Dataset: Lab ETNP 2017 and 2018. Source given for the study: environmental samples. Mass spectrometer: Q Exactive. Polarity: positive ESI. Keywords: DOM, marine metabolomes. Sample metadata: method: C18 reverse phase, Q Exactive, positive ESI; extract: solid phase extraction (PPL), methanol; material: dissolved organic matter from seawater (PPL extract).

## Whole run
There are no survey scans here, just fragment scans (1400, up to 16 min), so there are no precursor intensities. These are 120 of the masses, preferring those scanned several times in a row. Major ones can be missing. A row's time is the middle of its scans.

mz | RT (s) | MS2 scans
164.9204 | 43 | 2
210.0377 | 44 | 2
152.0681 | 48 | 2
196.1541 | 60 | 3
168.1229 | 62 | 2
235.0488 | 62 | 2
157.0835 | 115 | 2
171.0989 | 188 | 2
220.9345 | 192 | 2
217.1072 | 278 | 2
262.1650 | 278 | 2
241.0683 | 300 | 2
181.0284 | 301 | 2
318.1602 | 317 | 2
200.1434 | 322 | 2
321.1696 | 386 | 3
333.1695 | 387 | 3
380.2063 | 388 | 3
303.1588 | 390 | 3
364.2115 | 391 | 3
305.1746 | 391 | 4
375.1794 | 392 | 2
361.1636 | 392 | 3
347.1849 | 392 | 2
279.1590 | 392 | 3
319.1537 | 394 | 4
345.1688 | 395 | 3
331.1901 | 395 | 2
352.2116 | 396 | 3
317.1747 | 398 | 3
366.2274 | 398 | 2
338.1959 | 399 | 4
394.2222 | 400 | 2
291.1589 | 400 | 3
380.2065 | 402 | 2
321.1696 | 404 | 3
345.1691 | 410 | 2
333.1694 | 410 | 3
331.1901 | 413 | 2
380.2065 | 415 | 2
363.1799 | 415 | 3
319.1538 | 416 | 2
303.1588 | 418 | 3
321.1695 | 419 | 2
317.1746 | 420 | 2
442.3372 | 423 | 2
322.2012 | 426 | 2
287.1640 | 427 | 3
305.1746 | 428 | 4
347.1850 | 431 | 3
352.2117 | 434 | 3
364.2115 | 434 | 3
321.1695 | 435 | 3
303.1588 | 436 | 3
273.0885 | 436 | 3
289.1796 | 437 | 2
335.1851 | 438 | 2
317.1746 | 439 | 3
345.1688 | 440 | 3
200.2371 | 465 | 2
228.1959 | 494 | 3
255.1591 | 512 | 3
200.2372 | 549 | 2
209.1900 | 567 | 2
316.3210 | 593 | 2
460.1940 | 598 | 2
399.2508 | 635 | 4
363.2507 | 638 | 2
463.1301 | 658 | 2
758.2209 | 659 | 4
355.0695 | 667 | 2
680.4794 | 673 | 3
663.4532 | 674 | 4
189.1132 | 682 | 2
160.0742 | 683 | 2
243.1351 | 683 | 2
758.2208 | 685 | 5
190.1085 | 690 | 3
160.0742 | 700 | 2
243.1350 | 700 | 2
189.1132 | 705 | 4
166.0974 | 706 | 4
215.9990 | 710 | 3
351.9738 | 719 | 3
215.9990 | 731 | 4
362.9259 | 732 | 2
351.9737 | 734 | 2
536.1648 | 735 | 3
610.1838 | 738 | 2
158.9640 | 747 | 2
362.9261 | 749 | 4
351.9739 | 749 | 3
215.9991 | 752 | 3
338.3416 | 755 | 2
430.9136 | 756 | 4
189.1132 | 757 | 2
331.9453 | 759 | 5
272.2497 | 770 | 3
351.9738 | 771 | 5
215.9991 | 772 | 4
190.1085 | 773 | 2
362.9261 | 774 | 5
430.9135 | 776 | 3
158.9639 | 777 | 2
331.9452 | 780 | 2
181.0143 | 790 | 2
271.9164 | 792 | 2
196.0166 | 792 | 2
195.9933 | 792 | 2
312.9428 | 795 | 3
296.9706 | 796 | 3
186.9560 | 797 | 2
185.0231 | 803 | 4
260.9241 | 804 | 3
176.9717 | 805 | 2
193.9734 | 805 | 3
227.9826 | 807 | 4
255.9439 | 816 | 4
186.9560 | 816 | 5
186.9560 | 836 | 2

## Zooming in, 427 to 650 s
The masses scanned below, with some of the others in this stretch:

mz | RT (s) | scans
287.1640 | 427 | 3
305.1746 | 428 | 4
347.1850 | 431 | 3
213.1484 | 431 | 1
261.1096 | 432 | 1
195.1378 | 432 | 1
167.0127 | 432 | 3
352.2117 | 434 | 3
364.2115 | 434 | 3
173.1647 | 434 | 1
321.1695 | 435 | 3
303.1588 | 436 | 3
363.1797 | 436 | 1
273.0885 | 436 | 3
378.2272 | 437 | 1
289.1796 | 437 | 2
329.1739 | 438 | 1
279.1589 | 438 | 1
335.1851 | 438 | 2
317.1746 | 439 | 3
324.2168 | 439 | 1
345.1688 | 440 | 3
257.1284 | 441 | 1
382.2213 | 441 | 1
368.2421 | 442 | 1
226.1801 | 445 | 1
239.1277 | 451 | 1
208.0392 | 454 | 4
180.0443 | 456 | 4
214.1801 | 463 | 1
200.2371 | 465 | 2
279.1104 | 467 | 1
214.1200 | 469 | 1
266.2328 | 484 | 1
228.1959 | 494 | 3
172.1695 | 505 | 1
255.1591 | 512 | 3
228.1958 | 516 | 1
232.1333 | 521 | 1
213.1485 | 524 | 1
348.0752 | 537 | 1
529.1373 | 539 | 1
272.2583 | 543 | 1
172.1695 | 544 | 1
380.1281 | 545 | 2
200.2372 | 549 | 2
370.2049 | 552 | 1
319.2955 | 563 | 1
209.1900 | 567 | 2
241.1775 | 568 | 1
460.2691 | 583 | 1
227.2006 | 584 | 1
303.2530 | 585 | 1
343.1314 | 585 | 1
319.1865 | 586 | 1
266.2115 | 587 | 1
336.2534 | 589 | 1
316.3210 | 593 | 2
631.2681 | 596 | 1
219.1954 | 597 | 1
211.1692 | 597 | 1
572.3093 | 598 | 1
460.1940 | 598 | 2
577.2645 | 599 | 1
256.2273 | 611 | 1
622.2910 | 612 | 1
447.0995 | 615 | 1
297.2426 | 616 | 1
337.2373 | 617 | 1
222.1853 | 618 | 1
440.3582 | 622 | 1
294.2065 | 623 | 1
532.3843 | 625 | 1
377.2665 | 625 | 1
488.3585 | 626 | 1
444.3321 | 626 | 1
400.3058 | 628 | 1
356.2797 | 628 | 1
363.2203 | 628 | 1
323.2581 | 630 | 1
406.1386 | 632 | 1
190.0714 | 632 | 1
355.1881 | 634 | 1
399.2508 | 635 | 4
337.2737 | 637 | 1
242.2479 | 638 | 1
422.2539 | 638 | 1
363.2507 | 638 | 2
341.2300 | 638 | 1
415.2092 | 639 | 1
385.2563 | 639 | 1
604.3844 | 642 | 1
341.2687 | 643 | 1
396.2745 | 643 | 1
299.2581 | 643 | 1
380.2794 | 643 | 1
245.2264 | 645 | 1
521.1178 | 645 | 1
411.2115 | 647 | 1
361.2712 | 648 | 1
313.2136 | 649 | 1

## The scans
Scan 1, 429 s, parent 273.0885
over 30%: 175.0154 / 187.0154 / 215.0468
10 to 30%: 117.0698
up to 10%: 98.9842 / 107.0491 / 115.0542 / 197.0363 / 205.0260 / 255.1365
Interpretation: Assigned product ions: 215.0468 C9H12O4P+, 187.0154 C7H8O4P+. Tentative composition C12H18O5P+. Confidence 0.78.

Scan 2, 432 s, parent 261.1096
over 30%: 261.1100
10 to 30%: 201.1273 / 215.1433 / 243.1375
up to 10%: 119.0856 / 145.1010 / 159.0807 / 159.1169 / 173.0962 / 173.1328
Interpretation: Likely formula C13H18O4 ([M+Na]+, ion C13H18NaO4+). Confidence 0.88.

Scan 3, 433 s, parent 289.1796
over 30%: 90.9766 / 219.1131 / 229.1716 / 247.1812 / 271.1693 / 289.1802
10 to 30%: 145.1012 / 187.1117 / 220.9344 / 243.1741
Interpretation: Precursor loses H2O to 271.1693, CH2O2 to 243.1741. Tentative composition C18H25O3+. Confidence 0.65.

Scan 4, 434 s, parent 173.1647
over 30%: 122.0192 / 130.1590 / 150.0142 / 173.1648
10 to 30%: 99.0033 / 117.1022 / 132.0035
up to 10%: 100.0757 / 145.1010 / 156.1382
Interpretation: Precursor loses HNCO to 130.1590, C4H8 to 117.1022. Assigned ions: 156.1382 C9H18NO+, 130.1590 C8H20N+, 117.1022 C5H13N2O+. The ion is C9H21N2O+. Some main peaks are unassigned, so the spectrum may be mixed.

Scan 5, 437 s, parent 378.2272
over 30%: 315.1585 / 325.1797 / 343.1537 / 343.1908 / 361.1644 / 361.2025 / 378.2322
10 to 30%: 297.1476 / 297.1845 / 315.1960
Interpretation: Precursor loses H2O + NH3 to 343.1908.

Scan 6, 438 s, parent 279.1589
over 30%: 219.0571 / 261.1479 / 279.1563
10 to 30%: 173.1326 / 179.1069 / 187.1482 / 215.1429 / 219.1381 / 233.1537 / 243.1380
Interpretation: Precursor loses H2O to 261.1479, CH2O2 to 233.1537, C2H4O2 to 219.1381, CH2O2 + H2O to 215.1429. Assigned ions: 261.1479 C16H21O3+, 243.1380 C16H19O2+, 233.1537 C15H21O2+, 219.1381 C14H19O2+, 215.1429 C15H19O+, 173.1326 C13H17+. Likely formula C16H22O4 ([M+H]+, ion C16H23O4+). Confidence 0.95.

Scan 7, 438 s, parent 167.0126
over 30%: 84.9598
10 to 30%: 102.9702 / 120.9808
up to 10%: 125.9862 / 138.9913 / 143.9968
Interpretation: Reads as inorganic or metal-containing ion. Confidence 0.80.

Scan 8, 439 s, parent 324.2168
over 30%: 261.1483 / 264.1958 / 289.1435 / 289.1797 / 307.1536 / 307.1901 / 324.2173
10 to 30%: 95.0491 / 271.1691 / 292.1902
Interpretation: Precursor loses NH3 to 307.1901, CH4O to 292.1902, H2O + NH3 to 289.1797, C2H4O2 to 264.1958. Tentative composition C18H30NO4+. Confidence 0.87.

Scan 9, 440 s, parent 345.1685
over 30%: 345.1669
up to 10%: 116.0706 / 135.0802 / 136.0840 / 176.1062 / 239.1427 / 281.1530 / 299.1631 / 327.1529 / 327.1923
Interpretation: Precursor loses CH2O2 to 299.1631, CH2O2 + H2O to 281.1530. Small ions: 116.0706 C5H10NO2+.

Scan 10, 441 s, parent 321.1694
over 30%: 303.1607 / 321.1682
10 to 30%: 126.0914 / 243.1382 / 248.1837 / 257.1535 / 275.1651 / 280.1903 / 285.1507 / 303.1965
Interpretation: Precursor loses CH2O2 to 275.1651, CH2O2 + H2O to 257.1535. Likely formula C18H24O5 ([M+H]+, ion C18H25O5+). Confidence 0.87.

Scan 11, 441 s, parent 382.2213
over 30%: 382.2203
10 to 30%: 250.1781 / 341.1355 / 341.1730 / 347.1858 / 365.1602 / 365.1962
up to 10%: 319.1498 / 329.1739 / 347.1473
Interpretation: Precursor loses NH3 to 365.1962, C5H8O4 to 250.1781. The ion is C20H32NO6+. A better scan would help confirm this.

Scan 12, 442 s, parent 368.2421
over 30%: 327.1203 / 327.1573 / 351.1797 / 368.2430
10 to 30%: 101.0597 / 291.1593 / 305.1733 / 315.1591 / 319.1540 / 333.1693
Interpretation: Tentative composition C18H35NNaO5+. This ion alone may not settle the call. Some main peaks are unassigned, so the spectrum may be mixed.

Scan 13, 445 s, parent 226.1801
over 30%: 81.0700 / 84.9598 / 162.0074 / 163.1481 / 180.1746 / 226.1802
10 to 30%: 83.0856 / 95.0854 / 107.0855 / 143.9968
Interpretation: Precursor loses CH2O2 to 180.1746. Tentative composition C13H24NO2+. Confidence 0.80.

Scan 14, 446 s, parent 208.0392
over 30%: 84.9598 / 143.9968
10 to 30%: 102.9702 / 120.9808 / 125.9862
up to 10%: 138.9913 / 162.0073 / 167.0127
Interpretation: Probably not a sample metabolite as such: calcium adduct ion, CaC7H10N3O2+. Confidence 0.80.

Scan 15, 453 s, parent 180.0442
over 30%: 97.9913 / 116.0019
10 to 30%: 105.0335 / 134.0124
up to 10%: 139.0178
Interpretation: Probably not a sample metabolite as such: calcium adduct ion, CaC6H10N3O+. Confidence 0.51.

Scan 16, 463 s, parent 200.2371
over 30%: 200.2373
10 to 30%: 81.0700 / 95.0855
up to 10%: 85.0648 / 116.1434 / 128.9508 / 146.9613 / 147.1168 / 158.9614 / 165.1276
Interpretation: Tentative composition C13H30N+.

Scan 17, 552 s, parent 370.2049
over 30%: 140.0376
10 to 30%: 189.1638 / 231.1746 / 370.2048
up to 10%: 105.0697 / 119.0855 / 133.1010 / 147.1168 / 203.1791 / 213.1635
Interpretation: Assigned product ions: 189.1638 C14H21+, 140.0376 C3H10NO3S+. The ion is C19H32NO4S+. Confidence 0.99.

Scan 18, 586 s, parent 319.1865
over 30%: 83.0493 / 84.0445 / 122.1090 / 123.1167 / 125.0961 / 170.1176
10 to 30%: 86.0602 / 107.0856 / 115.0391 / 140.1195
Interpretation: Likely formula C14H23NO6 ([M+NH4]+, ion C14H27N2O6+). Confidence 0.90. Class: Fatty Acyls. This ion alone may not settle the call.

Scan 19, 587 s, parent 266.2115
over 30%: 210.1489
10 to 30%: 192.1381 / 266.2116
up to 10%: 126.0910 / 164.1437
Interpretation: Assigned ions: 210.1489 C12H20NO2+, 192.1381 C12H18NO+. Likely formula C16H27NO2 ([M+H]+, ion C16H28NO2+). Confidence 0.89.

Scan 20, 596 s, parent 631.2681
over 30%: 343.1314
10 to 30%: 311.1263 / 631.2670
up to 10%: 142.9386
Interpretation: Ranked ion formulas (unconfirmed): C29H49ClNaO9S+, score 0.09.

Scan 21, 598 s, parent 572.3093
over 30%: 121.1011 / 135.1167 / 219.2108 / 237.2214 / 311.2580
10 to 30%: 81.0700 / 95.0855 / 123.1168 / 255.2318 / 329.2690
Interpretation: Assigned ions: 311.2580 C19H35O3+, 237.2214 C16H29O+, 219.2108 C16H27+. Probably SQMG 16:1, C25H46O11S, as [M+NH4]+. Confidence 0.79.

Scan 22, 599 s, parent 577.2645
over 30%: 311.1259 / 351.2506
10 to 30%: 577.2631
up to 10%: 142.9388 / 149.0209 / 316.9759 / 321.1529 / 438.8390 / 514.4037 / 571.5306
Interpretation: Comes out with scan 21, and the two masses fit one molecule, C25H46O11S, as [M+NH4]+ there and [M+Na]+ here. Probably SQMG 16:1, C25H46O11S, as [M+Na]+. This ion alone may not settle the call. Confidence 0.73.

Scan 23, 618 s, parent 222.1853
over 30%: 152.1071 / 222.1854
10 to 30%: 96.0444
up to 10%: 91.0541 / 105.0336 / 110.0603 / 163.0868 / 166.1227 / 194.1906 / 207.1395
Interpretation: Assigned ions: 152.1071 C9H14NO+, 96.0444 C5H6NO+. Likely formula C14H23NO ([M+H]+, ion C14H24NO+). Confidence 0.88.

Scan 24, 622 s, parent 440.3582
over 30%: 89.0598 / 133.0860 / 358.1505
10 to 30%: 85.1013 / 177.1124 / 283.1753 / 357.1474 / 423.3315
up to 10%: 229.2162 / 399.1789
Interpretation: Precursor loses NH3 to 423.3315. Fragment formulas: 133.0860 C6H13O3+, 89.0598 C4H9O2+. Likely formula C22H46O7 ([M+NH4]+, ion C22H50NO7+). Confidence 0.99. Class: Organooxygen compounds.
Candidates for C22H46O7 [M+NH4]+, with the chance of each:
48% CCCCCCCCCCOCCOCCOCCOCCOCCOCCO
5% CC(C)CCCCCCCOCCOCCOCCOCCOCCOCCO
47% something else

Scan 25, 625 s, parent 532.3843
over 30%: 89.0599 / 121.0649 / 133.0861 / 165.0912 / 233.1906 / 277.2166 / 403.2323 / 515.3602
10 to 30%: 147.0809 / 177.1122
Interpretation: Fragment formulas: 277.2166 C18H29O2+, 121.0649 C8H9O+. [M+NH4]+ of C28H50O8, probably CC(C)(C)CC(C)(C)c1ccc(OCCOCCOCCOCCOCCOCCOCCO)cc1. Confidence 0.73. Class: Benzene and substituted derivatives.
Candidates for C28H50O8 [M+NH4]+, with the chance of each:
73% CC(C)(C)CC(C)(C)c1ccc(OCCOCCOCCOCCOCCOCCOCCO)cc1
27% something else

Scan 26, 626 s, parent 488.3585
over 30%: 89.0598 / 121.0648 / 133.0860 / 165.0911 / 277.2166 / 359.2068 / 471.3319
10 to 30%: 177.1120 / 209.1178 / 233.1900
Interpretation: Precursor loses NH3 to 471.3319. [M+NH4]+ of C26H46O7, probably CC(C)(C)CC(C)(C)c1ccc(OCCOCCOCCOCCOCCOCCO)cc1. Confidence 0.77. Class: Benzene and substituted derivatives.
Candidates for C26H46O7 [M+NH4]+, with the chance of each:
77% CC(C)(C)CC(C)(C)c1ccc(OCCOCCOCCOCCOCCOCCO)cc1
23% something else

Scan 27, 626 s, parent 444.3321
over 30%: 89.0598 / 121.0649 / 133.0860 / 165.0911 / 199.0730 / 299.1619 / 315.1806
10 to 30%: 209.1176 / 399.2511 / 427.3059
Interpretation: Precursor loses NH3 to 427.3059. Assigned ions: 427.3059 C24H43O6+, 315.1806 C16H27O6+, 209.1176 C12H17O3+, 165.0911 C10H13O2+, 121.0649 C8H9O+. Tentatively CC(C)(C)CC(C)(C)c1ccc(OCCOCCOCCOCCOCCO)cc1 or a related isomer (C24H42O6, [M+NH4]+). Confidence 0.52. Class: Benzene and substituted derivatives.
Candidates for C24H42O6 [M+NH4]+, with the chance of each:
35% CC(C)(C)CC(C)(C)c1ccc(OCCOCCOCCOCCOCCO)cc1
65% something else

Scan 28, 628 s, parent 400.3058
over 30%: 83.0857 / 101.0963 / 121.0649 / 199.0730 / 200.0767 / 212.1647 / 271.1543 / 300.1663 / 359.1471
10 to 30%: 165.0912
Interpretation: Assigned ions: 271.1543 C14H23O5+, 212.1647 C12H22NO2+, 121.0649 C8H9O+. The ion is C22H42NO5+. Confidence 0.99. Class: Benzene and substituted derivatives.

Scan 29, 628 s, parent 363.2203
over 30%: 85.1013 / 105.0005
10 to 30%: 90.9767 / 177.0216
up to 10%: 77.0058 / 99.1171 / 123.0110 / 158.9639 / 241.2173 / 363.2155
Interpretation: Likely formula C18H34O5S ([M+H]+, ion C18H35O5S+). Confidence 0.97. Class: Carboxylic acids and derivatives.
Candidates for C18H34O5S [M+H]+, with the chance of each:
12% CCCCCCCCCCCCOC(=O)CCS(=O)CCC(=O)O (in silico)
88% something else

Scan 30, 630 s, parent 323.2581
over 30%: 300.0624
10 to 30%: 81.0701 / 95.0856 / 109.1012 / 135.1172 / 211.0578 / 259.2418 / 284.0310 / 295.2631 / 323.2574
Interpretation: Precursor loses CO to 295.2631, CH2O2 + H2O to 259.2418. The ion is C20H35O3+.

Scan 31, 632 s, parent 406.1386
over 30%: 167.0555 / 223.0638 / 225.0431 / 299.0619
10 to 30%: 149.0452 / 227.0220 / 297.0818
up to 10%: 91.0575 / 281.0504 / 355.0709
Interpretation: Reads as siloxane background ion. Confidence 0.95.

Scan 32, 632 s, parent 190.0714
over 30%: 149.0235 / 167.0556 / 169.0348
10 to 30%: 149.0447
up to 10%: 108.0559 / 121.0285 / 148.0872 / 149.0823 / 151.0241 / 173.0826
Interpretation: Reads as siloxane background ion. Confidence 0.95.

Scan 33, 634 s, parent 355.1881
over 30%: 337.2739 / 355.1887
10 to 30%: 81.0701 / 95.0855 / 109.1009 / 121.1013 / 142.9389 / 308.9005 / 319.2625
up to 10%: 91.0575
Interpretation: Likely formula C20H28O4 ([M+Na]+, ion C20H28NaO4+).

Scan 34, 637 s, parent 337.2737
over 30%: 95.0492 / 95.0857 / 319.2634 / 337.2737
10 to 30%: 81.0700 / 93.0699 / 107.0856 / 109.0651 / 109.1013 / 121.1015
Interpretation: The ion is C21H37O3+. Confidence 0.99.

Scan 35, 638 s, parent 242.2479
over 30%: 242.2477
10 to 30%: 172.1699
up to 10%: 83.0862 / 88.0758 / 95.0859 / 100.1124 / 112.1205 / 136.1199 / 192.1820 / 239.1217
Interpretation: Fragments: 172.1699 C10H22NO+, 100.1124 C6H14N+, 88.0758 C4H10NO+. The ion is C15H32NO+. Confidence 0.91.
Candidates for C15H31NO [M+H]+, with the chance of each:
34% N-tridecylacetamide, CCCCCCCCCCCCCNC(C)=O
10% 8-methyl-N-pentylnonanamide, CCCCCNC(=O)CCCCCCC(C)C
8% octapinol, CCCC(CCC)CC1CCN(CCO)CC1
48% something else

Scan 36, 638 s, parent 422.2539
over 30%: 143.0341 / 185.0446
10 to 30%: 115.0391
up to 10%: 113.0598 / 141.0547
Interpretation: Tentative composition C23H36NO6+. This ion alone may not settle the call. Confidence 0.72.

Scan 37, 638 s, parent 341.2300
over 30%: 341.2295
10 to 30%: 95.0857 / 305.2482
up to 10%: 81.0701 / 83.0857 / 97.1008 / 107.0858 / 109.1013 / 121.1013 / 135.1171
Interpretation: Peaks explained: 135.1171 C10H15+, 121.1013 C9H13+, 109.1013 C8H13+, 95.0857 C7H11+, 83.0857 C6H11+, 81.0701 C6H9+. Tentative composition C17H34NaO5+. Confidence 0.71.

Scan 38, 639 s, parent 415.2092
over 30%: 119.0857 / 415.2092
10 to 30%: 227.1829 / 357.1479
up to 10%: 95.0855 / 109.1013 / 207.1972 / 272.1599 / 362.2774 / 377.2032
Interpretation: Tentative composition C22H32NaO6+. Confidence 0.75.

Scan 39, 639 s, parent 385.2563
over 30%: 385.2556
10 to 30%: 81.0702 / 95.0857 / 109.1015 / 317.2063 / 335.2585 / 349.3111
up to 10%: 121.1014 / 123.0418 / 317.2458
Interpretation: Small ions: 121.1014 C9H13+, 109.1015 C8H13+, 95.0857 C7H11+, 81.0702 C6H9+.

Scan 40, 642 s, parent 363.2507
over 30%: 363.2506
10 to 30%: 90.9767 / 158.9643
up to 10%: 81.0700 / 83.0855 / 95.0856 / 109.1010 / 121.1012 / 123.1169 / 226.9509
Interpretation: The ion is C20H36NaO4+.

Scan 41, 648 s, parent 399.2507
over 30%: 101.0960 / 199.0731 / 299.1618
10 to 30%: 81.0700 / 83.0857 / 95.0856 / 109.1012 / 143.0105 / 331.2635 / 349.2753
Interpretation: Fragments: 299.1618 C12H28O6P+, 199.0731 C6H16O5P+, 143.0105 C2H8O5P+, 101.0960 C6H13O+, 95.0856 C7H11+, 83.0857 C6H11+. [M+H]+ of C18H39O7P, probably Tri(butoxyethyl)phosphate, CCCCOCCOP(=O)(OCCOCCCC)OCCOCCCC. Confidence 0.79.
Candidates for C18H39O7P [M+H]+, with the chance of each:
79% Tri(butoxyethyl)phosphate, CCCCOCCOP(=O)(OCCOCCCC)OCCOCCCC
4% tris[2-(2-methylpropoxy)ethyl] phosphate, CC(C)COCCOP(=O)(OCCOCC(C)C)OCCOCC(C)C
17% something else

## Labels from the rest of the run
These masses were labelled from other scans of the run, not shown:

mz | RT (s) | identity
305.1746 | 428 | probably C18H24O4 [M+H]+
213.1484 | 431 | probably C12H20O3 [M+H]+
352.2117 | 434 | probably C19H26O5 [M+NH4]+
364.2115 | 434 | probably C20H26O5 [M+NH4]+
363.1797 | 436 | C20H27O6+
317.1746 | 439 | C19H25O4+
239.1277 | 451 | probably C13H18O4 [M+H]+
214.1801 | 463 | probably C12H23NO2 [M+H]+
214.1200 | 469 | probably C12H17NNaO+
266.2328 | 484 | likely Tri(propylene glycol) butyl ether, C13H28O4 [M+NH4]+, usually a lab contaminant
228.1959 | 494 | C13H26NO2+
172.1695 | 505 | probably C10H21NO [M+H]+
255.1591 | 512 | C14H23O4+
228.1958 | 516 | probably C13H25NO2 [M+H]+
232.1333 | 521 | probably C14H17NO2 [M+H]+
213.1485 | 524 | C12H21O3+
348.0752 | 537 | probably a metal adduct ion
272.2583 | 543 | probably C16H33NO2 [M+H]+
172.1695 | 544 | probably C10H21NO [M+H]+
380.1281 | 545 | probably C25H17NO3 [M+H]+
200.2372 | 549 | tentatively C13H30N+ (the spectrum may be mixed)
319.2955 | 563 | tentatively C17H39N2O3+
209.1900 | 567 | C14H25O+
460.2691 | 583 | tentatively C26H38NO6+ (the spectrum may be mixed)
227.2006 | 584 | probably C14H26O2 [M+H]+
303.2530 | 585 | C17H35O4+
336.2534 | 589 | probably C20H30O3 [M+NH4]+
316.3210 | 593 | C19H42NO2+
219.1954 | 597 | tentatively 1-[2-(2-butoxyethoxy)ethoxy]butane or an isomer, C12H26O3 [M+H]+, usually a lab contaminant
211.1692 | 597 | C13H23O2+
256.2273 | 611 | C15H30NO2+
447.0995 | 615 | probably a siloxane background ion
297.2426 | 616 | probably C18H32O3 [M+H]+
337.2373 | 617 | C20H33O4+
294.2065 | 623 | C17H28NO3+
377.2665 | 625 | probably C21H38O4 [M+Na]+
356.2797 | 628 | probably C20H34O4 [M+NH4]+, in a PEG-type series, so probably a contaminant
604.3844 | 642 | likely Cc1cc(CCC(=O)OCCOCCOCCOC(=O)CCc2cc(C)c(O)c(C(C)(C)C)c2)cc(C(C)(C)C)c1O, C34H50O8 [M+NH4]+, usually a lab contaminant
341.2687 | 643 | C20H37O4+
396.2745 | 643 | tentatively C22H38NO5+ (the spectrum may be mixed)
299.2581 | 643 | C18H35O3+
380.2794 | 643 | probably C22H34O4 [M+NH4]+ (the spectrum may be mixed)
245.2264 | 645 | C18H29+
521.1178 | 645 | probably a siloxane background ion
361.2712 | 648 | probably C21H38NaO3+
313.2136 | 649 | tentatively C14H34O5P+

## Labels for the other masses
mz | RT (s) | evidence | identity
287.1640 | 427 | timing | probably [M+H-H2O]+ of the molecule that gives 305.1746 (C18H24O4)
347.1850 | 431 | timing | probably [M+H]+ of the molecule that gives 364.2115 (C20H26O5)
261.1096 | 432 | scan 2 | probably C13H18O4 [M+Na]+
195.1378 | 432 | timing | probably [M+H-H2O]+ of the molecule that gives 213.1484 (C12H20O3)
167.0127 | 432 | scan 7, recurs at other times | probably an inorganic or metal-containing ion (perhaps background, or a peak's tail)
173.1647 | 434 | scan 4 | probably C9H21N2O+ (the spectrum may be mixed)
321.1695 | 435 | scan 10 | probably C18H24O5 [M+H]+
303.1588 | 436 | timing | probably [M+H-H2O]+ of the molecule that gives 321.1695 (C18H24O5)
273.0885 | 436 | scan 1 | tentatively C12H18O5P+
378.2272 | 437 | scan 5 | unknown
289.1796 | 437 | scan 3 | tentatively C18H25O3+
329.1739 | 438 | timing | probably [M+H-H2O]+ of the molecule that gives 364.2115 (C20H26O5)
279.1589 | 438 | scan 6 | probably C16H22O4 [M+H]+
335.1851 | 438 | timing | probably [M+H]+ of the molecule that gives 352.2117 (C19H26O5)
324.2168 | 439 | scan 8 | tentatively C18H30NO4+
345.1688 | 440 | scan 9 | unknown
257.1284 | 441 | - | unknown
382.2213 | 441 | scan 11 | probably C20H32NO6+
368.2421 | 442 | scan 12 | tentatively C18H35NNaO5+ (the spectrum may be mixed)
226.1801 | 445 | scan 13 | tentatively C13H24NO2+
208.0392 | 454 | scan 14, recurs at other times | probably a calcium adduct ion (perhaps background, or a peak's tail)
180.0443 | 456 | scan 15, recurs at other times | probably a calcium adduct ion (perhaps background, or a peak's tail)
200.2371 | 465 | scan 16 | tentatively C13H30N+
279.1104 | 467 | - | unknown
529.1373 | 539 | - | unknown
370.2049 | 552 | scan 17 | C19H32NO4S+
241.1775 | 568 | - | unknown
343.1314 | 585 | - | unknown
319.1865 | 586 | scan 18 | probably C14H23NO6 [M+NH4]+
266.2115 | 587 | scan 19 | probably C16H27NO2 [M+H]+
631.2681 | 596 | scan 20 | unknown
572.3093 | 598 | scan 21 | likely SQMG 16:1, C25H46O11S [M+NH4]+
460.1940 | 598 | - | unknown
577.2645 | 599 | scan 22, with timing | probably [M+Na]+ of the molecule that gives 572.3093 (likely SQMG 16:1)
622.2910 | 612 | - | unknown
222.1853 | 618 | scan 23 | probably C14H23NO [M+H]+
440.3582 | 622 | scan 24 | probably C22H46O7 [M+NH4]+
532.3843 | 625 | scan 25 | likely CC(C)(C)CC(C)(C)c1ccc(OCCOCCOCCOCCOCCOCCOCCO)cc1, C28H50O8 [M+NH4]+, usually a lab contaminant
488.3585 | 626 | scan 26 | likely CC(C)(C)CC(C)(C)c1ccc(OCCOCCOCCOCCOCCOCCO)cc1, C26H46O7 [M+NH4]+, usually a lab contaminant
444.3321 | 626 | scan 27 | tentatively CC(C)(C)CC(C)(C)c1ccc(OCCOCCOCCOCCOCCO)cc1 or an isomer, C24H42O6 [M+NH4]+, usually a lab contaminant
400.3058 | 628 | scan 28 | C22H42NO5+, in a PEG-type series, so probably a contaminant
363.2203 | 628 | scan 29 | probably C18H34O5S [M+H]+
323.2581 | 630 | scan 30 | probably C20H35O3+
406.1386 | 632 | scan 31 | probably a siloxane background ion
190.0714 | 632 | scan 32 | probably a siloxane background ion
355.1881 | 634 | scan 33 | probably C20H28O4 [M+Na]+
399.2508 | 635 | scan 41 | likely Tri(butoxyethyl)phosphate, C18H39O7P [M+H]+, usually a lab contaminant
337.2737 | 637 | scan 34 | C21H37O3+
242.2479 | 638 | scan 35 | C15H32NO+
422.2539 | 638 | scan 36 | tentatively C23H36NO6+
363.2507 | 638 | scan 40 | probably C20H36NaO4+
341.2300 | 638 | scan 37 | tentatively C17H34NaO5+
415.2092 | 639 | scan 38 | tentatively C22H32NaO6+
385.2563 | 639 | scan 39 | unknown
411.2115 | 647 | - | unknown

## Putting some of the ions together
- At 428 s, 2 masses probably come from one molecule, C18H24O4: 305.1746 [M+H]+ and 287.1640 [M+H-H2O]+.
- At 431 s, 2 masses probably come from one molecule, C12H20O3: 213.1484 [M+H]+ and 195.1378 [M+H-H2O]+.
- At 434 s, 2 masses probably come from one molecule, C19H26O5: 352.2117 [M+NH4]+ and 335.1851 [M+H]+.
- At 434 s, 3 masses probably come from one molecule, C20H26O5: 364.2115 [M+NH4]+, 347.1850 [M+H]+ and 329.1739 [M+H-H2O]+.
- At 435 s, 2 masses probably come from one molecule, C18H24O5: 321.1695 [M+H]+ and 303.1588 [M+H-H2O]+.
- At 598 s, 2 masses probably come from one molecule, likely SQMG 16:1 (C25H46O11S): 572.3093 [M+NH4]+ and 577.2645 [M+Na]+.